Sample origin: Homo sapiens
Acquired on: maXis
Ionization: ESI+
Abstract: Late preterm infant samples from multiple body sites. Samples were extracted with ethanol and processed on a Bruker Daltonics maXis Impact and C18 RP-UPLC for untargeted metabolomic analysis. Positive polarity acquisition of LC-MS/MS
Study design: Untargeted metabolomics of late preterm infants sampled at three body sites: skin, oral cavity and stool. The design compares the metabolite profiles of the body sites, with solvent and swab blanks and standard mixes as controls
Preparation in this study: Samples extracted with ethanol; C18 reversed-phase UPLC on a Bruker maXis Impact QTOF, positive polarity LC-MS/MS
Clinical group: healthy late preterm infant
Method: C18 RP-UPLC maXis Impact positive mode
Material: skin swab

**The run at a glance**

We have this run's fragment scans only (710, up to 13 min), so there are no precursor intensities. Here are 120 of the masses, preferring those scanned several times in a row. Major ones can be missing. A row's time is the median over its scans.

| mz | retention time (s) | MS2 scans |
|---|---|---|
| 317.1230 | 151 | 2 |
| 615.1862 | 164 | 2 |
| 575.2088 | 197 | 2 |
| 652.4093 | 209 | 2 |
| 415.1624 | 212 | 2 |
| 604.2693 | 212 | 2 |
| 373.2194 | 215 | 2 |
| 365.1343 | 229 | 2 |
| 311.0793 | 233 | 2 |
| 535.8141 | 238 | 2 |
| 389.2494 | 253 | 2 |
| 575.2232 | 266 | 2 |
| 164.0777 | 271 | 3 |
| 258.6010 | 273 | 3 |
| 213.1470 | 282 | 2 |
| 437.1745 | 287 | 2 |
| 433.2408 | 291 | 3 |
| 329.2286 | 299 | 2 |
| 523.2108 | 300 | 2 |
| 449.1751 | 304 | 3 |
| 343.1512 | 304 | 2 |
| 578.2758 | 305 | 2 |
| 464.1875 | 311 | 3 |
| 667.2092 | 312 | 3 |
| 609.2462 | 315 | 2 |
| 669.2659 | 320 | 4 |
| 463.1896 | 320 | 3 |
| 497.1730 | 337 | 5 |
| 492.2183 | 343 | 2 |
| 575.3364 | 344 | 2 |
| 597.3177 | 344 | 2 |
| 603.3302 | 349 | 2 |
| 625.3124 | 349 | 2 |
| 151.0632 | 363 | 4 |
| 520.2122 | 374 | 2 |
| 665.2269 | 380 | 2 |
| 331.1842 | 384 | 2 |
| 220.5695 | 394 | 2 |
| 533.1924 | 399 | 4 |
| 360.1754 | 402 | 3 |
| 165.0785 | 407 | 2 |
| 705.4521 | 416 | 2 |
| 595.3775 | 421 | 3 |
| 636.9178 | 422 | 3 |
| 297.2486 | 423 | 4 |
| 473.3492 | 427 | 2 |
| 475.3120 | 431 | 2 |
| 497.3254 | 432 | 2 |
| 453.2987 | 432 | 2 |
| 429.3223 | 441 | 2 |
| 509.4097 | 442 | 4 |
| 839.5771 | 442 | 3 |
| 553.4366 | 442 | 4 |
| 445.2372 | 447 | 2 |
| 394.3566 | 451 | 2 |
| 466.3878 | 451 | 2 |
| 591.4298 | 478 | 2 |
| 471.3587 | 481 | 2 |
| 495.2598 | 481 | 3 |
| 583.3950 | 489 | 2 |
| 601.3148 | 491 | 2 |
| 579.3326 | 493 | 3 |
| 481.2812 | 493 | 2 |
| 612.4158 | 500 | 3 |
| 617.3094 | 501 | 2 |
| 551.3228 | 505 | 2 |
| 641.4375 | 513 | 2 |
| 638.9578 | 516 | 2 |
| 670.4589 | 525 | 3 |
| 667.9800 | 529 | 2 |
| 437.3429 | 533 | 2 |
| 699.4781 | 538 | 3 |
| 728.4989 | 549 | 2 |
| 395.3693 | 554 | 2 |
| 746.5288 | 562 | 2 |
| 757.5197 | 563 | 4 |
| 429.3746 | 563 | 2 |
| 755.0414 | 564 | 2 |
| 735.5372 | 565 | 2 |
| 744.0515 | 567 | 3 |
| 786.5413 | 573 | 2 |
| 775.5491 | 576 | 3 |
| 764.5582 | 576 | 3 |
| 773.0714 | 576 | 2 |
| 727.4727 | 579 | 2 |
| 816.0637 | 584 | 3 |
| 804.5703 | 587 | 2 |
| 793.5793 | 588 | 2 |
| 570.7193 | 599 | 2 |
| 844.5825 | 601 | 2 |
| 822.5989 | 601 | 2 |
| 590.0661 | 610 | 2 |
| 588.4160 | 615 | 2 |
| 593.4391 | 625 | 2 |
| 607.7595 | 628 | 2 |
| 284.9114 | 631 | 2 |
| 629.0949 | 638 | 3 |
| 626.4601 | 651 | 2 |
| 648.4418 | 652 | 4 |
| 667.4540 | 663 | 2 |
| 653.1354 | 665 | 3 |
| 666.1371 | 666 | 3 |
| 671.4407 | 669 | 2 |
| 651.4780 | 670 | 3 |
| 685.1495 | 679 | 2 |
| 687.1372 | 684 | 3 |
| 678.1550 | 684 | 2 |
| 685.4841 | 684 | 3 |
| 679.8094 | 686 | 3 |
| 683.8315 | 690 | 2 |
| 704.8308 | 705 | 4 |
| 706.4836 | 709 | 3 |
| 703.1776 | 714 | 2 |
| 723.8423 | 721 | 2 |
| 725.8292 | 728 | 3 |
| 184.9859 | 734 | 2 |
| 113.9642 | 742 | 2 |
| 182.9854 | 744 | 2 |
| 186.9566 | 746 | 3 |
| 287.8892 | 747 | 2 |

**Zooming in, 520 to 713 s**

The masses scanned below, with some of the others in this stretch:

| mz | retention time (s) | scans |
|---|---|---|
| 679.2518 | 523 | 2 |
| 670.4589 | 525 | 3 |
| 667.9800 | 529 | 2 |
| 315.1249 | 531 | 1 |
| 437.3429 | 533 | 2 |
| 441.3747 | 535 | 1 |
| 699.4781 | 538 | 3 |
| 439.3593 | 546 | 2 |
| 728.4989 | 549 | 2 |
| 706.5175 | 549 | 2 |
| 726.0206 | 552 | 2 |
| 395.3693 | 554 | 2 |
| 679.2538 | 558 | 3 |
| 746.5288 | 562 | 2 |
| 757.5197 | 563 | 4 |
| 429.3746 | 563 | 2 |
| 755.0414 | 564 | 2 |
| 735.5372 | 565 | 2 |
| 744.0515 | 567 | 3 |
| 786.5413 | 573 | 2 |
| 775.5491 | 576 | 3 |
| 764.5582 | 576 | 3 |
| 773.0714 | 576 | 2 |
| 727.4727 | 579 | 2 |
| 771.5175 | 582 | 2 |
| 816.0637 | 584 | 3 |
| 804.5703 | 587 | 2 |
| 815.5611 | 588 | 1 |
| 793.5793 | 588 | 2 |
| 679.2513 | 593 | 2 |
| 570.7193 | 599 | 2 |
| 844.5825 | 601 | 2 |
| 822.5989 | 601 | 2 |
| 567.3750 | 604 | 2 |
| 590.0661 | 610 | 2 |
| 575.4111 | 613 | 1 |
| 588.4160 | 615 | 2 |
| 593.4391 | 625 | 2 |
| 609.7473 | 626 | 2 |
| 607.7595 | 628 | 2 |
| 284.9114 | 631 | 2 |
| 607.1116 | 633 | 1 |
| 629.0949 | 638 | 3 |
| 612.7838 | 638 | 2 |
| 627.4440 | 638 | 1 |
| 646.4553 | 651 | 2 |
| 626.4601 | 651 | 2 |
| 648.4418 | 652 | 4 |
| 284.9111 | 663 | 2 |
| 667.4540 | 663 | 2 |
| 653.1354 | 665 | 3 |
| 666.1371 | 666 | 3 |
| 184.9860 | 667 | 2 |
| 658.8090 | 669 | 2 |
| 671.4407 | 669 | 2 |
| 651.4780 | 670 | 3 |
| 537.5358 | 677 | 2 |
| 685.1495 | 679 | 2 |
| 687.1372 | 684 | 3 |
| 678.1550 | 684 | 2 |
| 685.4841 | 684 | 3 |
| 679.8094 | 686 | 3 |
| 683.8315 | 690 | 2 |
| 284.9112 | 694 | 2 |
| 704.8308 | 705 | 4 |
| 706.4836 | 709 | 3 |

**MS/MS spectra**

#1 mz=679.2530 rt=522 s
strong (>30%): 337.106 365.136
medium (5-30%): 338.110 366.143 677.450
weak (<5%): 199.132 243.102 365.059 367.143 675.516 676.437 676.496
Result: Tentative formulas, best first: C40H39O10+, score 0.12. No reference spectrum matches.

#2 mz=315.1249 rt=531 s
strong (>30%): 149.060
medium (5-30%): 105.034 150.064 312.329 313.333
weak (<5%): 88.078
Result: Likely Diethylene glycol dibenzoate, O=C(OCCOCCOC(=O)c1ccccc1)c1ccccc1 or a close isomer (C18H18O5, [M+H]+).
Structure candidates for C18H18O5 [M+H]+, most likely first:
  Diethylene glycol dibenzoate, O=C(OCCOCCOC(=O)c1ccccc1)c1ccccc1: 0.44
  none of these: 0.56
Peak formulas, by exact mass:
  149.060 C9H9O2+
  105.034 C7H5O+

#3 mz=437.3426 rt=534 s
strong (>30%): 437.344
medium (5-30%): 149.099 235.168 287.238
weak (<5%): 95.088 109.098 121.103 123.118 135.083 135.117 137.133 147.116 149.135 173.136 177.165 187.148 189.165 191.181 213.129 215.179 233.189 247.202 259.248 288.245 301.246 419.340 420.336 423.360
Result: The ion is C30H45O2+. This scan alone may not settle the call.
Structure candidates for C30H44O2 [M+H]+, most likely first:
  CC1CCC2(C)CCC3(C)C(=CC(=O)C4C5(C)C=CC(=O)C(C)(C)C5CCC43C)C2C1C (in silico): 0.05
  CC1(C)CCC2(C)CCC3(C)C(=CC(=O)C4C5(C)C=CC(=O)C(C)(C)C5CCC43C)C2C1 (in silico): 0.05
  none of these: 0.90
Peak formulas, by exact mass:
  437.344 precursor
  287.238 C20H31O+
  235.168 C15H23O2+
  233.189 C16H25O+
  215.179 C16H23+
  213.129 C15H17O+
  191.181 C14H23+
  189.165 C14H21+
  187.148 C14H19+
  177.165 C13H21+
  147.116 C11H15+
  137.133 C10H17+
  135.117 C10H15+
  123.118 C9H15+
  121.103 C9H13+

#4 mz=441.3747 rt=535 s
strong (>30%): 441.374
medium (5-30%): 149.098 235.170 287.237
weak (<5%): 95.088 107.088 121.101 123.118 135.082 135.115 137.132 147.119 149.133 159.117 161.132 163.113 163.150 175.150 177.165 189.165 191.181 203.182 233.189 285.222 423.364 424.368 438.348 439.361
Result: Likely formula C30H48O2 ([M+H]+, ion C30H49O2+). This scan alone may not settle the call.
Structure candidates for C30H48O2 [M+H]+, most likely first:
  11-oxo-alpha-amyrin, CC1CCC2(C)CCC3(C)C(=CC(=O)C4C5(C)CCC(O)C(C)(C)C5CCC43C)C2C1C: 0.12
  11-oxo-beta-amyrin, CC1(C)CCC2(C)CCC3(C)C(=CC(=O)C4C5(C)CCC(O)C(C)(C)C5CCC43C)C2C1: 0.10
  none of these: 0.78
Peak formulas, by exact mass:
  441.374 precursor
  423.364 C30H47O+
  287.237 C20H31O+
  285.222 C20H29O+
  235.170 C15H23O2+
  233.189 C16H25O+
  203.182 C15H23+
  191.181 C14H23+
  189.165 C14H21+
  177.165 C13H21+
  175.150 C13H19+
  163.113 C11H15O+
  161.132 C12H17+
  159.117 C12H15+
  149.133 C11H17+
  137.132 C10H17+
  135.115 C10H15+
  135.082 C9H11O+
  123.118 C9H15+
  121.101 C9H13+
  107.088 C8H11+

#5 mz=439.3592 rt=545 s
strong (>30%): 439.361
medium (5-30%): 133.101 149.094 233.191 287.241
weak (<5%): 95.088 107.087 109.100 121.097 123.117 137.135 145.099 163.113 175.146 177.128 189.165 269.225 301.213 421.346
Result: The ion is C30H47O2+.
Structure candidates for C30H46O2 [M+H]+, most likely first:
  CC1=CCC2(C)CCC3(C)C(=CC(=O)C4C5(C)CCC(O)C(C)(C)C5CCC43C)C2C1C: 0.08
  CC(C)C1C(O)CC2(C)CCC3(C)C(=CCC4C5(C)C=CC(=O)C(C)(C)C5CCC43C)C12: 0.05
  none of these: 0.87
Peak formulas, by exact mass:
  439.361 precursor
  421.346 C30H45O+
  301.213 C20H29O2+
  269.225 C20H29+
  233.191 C16H25O+
  189.165 C14H21+
  177.128 C12H17O+
  163.113 C11H15O+
  133.101 C10H13+
  123.117 C9H15+
  109.100 C8H13+
  107.087 C8H11+

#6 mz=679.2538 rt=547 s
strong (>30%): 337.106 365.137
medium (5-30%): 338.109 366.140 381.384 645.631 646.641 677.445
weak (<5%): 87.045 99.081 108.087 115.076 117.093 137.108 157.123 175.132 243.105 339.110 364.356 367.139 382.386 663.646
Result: Tentative formulas, best first: C40H39O10+, score 0.31. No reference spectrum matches.

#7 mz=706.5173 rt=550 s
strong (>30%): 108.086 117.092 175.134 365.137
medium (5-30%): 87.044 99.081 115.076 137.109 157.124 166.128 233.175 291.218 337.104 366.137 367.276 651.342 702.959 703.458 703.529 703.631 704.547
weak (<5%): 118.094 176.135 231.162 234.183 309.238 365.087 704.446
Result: Ion formula probably C41H73NO6P+. This ion alone may not settle the call.

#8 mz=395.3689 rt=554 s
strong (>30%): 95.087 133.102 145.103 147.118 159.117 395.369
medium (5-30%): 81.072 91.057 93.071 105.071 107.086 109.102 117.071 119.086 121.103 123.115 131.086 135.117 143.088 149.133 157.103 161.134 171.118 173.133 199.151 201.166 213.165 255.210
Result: Likely formula C29H50O2 ([M+H-2H2O]+, ion C29H47+).
Peak formulas, by exact mass:
  395.369 precursor
  255.210 C19H27+
  213.165 C16H21+
  201.166 C15H21+
  199.151 C15H19+
  173.133 C13H17+
  171.118 C13H15+
  161.134 C12H17+
  159.117 C12H15+
  157.103 C12H13+
  149.133 C11H17+
  147.118 C11H15+
  145.103 C11H13+
  135.117 C10H15+
  133.102 C10H13+
  131.086 C10H11+
  123.115 C9H15+
  121.103 C9H13+
  119.086 C9H11+
  117.071 C9H9+
  109.102 C8H13+
  107.086 C8H11+
  105.071 C8H9+
  95.087 C7H11+
  93.071 C7H9+
  81.072 C6H9+

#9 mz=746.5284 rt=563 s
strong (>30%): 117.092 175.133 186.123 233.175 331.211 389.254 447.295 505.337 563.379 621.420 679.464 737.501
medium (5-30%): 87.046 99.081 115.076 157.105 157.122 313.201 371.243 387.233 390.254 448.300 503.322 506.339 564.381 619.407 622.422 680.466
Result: Small ions: 87.046 C4H7O2+. No confident formula. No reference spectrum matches.

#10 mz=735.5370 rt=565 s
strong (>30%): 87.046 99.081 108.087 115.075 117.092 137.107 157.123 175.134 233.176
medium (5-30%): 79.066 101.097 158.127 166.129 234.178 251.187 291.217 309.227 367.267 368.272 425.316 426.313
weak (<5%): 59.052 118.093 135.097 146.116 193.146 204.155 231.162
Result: Ion formula probably C42H76N2O6P+. This scan alone may not settle the call.
Peak formulas, by exact mass:
  426.313 C24H45NO3P+
  367.267 C25H35O2+
  175.134 C9H19O3+
  157.123 C9H17O2+
  146.116 C7H16NO2+
  137.107 C8H13N2+
  117.092 C6H13O2+
  115.075 C6H11O2+
  101.097 C6H13O+
  99.081 C6H11O+

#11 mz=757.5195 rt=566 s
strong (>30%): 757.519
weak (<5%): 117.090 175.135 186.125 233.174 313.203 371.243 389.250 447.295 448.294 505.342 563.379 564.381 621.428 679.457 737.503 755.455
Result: Ion formula probably C42H75N2NaO6P+. This ion alone may not settle the call.
Peak formulas, by exact mass:
  757.519 precursor
  186.125 C11H17NNa+
  117.090 C6H13O2+

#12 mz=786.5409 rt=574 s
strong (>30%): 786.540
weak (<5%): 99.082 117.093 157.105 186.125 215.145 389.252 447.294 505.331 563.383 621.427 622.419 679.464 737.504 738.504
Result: Likely the lipid PC O-36:6 (C44H78NO7P, [M+Na]+). This ion alone may not settle the call.
Peak formulas, by exact mass:
  786.540 precursor
  215.145 C15H19O+
  186.125 C11H17NNa+
  117.093 C6H13O2+
  99.082 C6H11O+

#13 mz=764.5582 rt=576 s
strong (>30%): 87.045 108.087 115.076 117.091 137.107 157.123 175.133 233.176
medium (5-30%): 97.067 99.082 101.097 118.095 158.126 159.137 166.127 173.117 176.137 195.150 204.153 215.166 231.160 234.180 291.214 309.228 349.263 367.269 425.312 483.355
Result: Appears at about the same time as scan 12, and together they fit one molecule, C44H78NO7P, as [M+Na]+ there and [M+H]+ here. A weak lead: PC O-36:6, C44H78NO7P, [M+H]+. This scan alone may not settle the call.
Peak formulas, by exact mass:
  233.176 C12H25O4+
  231.160 C12H23O4+
  215.166 C12H23O3+
  175.133 C9H19O3+
  173.117 C9H17O3+
  159.137 C9H19O2+
  157.123 C9H17O2+
  117.091 C6H13O2+
  115.076 C6H11O2+
  101.097 C6H13O+
  99.082 C6H11O+
  87.045 C4H7O2+

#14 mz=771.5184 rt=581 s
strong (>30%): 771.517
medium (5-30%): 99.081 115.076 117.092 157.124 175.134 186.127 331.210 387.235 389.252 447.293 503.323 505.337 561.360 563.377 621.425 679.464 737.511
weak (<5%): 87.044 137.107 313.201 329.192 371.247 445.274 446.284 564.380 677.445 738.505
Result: Small ions: 157.124 C9H17O2+, 87.044 C4H7O2+. No confident formula. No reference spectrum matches.

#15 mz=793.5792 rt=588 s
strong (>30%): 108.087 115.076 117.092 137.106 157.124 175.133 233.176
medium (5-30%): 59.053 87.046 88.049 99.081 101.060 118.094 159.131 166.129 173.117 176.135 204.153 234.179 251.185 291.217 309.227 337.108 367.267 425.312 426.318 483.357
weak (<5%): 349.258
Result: Ion formula probably C46H82O8P+. This ion alone may not settle the call.
Peak formulas, by exact mass:
  483.357 C28H52O4P+
  291.217 C15H31O5+
  251.185 C12H27O5+
  233.176 C12H25O4+
  175.133 C9H19O3+
  173.117 C9H17O3+
  157.124 C9H17O2+
  117.092 C6H13O2+
  115.076 C6H11O2+
  101.060 C5H9O2+
  99.081 C6H11O+
  87.046 C4H7O2+

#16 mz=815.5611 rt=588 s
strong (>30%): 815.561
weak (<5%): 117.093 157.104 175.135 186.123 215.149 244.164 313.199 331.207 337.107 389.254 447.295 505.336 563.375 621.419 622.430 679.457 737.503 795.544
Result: Ion formula probably C46H81NaO8P+. This ion alone may not settle the call.

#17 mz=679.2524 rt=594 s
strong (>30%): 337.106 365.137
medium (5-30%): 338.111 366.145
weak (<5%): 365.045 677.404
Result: Tentative formulas, best first: C40H39O10+, score 0.12. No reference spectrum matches.

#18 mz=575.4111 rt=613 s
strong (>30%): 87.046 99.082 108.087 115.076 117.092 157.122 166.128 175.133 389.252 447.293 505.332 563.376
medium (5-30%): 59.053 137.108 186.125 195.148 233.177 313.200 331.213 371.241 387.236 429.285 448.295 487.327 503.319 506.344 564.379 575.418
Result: Small ions: 137.108 C8H13N2+, 87.046 C4H7O2+. No confident formula. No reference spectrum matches.

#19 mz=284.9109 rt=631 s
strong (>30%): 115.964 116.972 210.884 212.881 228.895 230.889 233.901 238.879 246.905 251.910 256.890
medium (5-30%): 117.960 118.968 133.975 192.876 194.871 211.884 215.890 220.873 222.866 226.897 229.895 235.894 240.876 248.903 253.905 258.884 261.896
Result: Reads as inorganic or metal-containing ion.

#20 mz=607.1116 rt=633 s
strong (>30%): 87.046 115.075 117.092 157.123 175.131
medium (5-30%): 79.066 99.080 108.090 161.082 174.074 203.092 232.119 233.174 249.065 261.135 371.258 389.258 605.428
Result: Small ions: 87.046 C4H7O2+. No confident formula. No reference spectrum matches.

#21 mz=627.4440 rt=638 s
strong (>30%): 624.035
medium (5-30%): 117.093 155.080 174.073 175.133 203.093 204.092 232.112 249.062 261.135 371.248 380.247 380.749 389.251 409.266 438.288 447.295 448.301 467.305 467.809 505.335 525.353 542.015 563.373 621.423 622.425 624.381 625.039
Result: Small ions: 117.093 C6H13O2+. No confident formula. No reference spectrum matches.

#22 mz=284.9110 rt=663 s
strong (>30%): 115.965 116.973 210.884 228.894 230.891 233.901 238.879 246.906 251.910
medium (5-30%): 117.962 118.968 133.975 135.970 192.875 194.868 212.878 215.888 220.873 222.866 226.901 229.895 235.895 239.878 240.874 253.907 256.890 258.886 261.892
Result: Reads as inorganic or metal-containing ion.

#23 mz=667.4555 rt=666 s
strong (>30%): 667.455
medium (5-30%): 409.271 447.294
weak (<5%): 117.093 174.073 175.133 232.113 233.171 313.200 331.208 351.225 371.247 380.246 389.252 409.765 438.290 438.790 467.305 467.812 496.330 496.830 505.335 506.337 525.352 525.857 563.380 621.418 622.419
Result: Losses from the precursor: C2H6O to 621.418. Small ions: 117.093 C6H13O2+. No confident formula. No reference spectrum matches.

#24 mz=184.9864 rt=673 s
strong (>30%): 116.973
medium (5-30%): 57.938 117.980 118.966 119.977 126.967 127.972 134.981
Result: Reads as inorganic or metal-containing ion.

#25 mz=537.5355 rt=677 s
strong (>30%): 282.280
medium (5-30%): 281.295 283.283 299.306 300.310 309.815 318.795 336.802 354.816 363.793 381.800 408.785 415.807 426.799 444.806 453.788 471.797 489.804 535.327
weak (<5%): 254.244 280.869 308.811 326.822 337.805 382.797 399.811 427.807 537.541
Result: Tentatively N-[2-(hexadecanoylamino)ethyl]hexadecanamide, CCCCCCCCCCCCCCCC(=O)NCCNC(=O)CCCCCCCCCCCCCCC or a related isomer (C34H68N2O2, [M+H]+).
Peak formulas, by exact mass:
  537.541 precursor
  299.306 C18H39N2O+
  282.280 C18H36NO+
  281.295 C18H37N2+

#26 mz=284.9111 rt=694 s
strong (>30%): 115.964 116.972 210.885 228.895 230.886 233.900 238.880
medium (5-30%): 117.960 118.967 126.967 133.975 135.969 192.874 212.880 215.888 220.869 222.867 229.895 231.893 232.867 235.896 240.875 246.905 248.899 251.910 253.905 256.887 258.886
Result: Reads as inorganic or metal-containing ion.

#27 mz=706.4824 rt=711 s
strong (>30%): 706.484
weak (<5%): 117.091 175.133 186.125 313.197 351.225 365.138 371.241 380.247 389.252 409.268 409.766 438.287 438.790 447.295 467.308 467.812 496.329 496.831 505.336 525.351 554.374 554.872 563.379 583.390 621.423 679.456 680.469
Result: Tentative formulas, best first: C40H69NO7P+, score 0.19. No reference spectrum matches.

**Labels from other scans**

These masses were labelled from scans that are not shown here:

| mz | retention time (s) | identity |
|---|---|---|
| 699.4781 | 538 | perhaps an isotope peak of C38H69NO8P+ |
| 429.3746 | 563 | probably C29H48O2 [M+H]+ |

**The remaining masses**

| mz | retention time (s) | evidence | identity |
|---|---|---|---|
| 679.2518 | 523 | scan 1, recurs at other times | unknown (perhaps background, or a peak's tail) |
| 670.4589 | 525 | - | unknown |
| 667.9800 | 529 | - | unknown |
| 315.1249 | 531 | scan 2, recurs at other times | likely Diethylene glycol dibenzoate or an isomer, C18H18O5 [M+H]+, usually a lab contaminant (perhaps background, or a peak's tail) |
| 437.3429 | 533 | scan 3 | probably C30H45O2+ |
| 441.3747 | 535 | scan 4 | probably C30H48O2 [M+H]+ |
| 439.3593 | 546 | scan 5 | C30H47O2+ |
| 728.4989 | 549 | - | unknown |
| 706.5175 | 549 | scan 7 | tentatively C41H73NO6P+ |
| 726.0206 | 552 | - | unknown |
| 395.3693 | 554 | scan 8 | probably C29H50O2 [M+H-2H2O]+ |
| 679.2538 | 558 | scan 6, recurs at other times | unknown (perhaps background, or a peak's tail) |
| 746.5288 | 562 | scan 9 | unknown |
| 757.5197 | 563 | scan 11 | tentatively C42H75N2NaO6P+ |
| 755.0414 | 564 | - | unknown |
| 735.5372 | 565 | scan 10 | tentatively C42H76N2O6P+ |
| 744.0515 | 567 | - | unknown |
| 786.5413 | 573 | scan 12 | likely PC O-36:6, C44H78NO7P [M+Na]+ |
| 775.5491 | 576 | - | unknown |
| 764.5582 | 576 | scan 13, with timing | probably [M+H]+ of the molecule that gives 786.5413 (likely PC O-36:6) |
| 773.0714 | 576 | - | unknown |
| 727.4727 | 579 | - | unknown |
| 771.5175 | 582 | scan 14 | unknown |
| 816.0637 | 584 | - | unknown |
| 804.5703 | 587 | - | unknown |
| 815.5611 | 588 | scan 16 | tentatively C46H81NaO8P+ |
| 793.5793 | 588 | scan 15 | tentatively C46H82O8P+ |
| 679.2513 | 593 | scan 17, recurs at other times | unknown (perhaps background, or a peak's tail) |
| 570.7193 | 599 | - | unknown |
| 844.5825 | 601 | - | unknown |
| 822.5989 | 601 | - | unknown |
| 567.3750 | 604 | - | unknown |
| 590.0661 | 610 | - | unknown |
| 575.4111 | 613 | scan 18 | unknown |
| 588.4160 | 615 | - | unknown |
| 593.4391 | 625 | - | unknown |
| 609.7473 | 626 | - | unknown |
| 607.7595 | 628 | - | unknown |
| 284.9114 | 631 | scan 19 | probably an inorganic or metal-containing ion |
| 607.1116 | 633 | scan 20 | unknown |
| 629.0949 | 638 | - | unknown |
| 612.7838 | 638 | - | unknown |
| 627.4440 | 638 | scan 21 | unknown |
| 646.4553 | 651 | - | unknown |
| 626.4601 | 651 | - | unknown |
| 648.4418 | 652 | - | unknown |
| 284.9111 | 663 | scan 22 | probably an inorganic or metal-containing ion |
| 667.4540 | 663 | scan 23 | unknown |
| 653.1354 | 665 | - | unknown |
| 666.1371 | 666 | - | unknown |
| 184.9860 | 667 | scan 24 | probably an inorganic or metal-containing ion |
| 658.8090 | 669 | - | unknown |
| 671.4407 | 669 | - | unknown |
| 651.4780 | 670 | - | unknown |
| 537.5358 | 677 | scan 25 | tentatively N-[2-(hexadecanoylamino)ethyl]hexadecanamide or an isomer, C34H68N2O2 [M+H]+, usually a lab contaminant |
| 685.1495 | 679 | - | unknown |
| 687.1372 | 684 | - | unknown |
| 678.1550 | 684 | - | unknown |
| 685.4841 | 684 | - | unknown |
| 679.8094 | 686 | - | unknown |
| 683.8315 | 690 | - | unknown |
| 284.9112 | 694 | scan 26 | probably an inorganic or metal-containing ion |
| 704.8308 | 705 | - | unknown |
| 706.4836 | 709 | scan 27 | unknown |

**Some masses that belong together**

- At 573 s, 2 masses probably come from one molecule, likely PC O-36:6 (C44H78NO7P): 786.5413 [M+Na]+ and 764.5582 [M+H]+.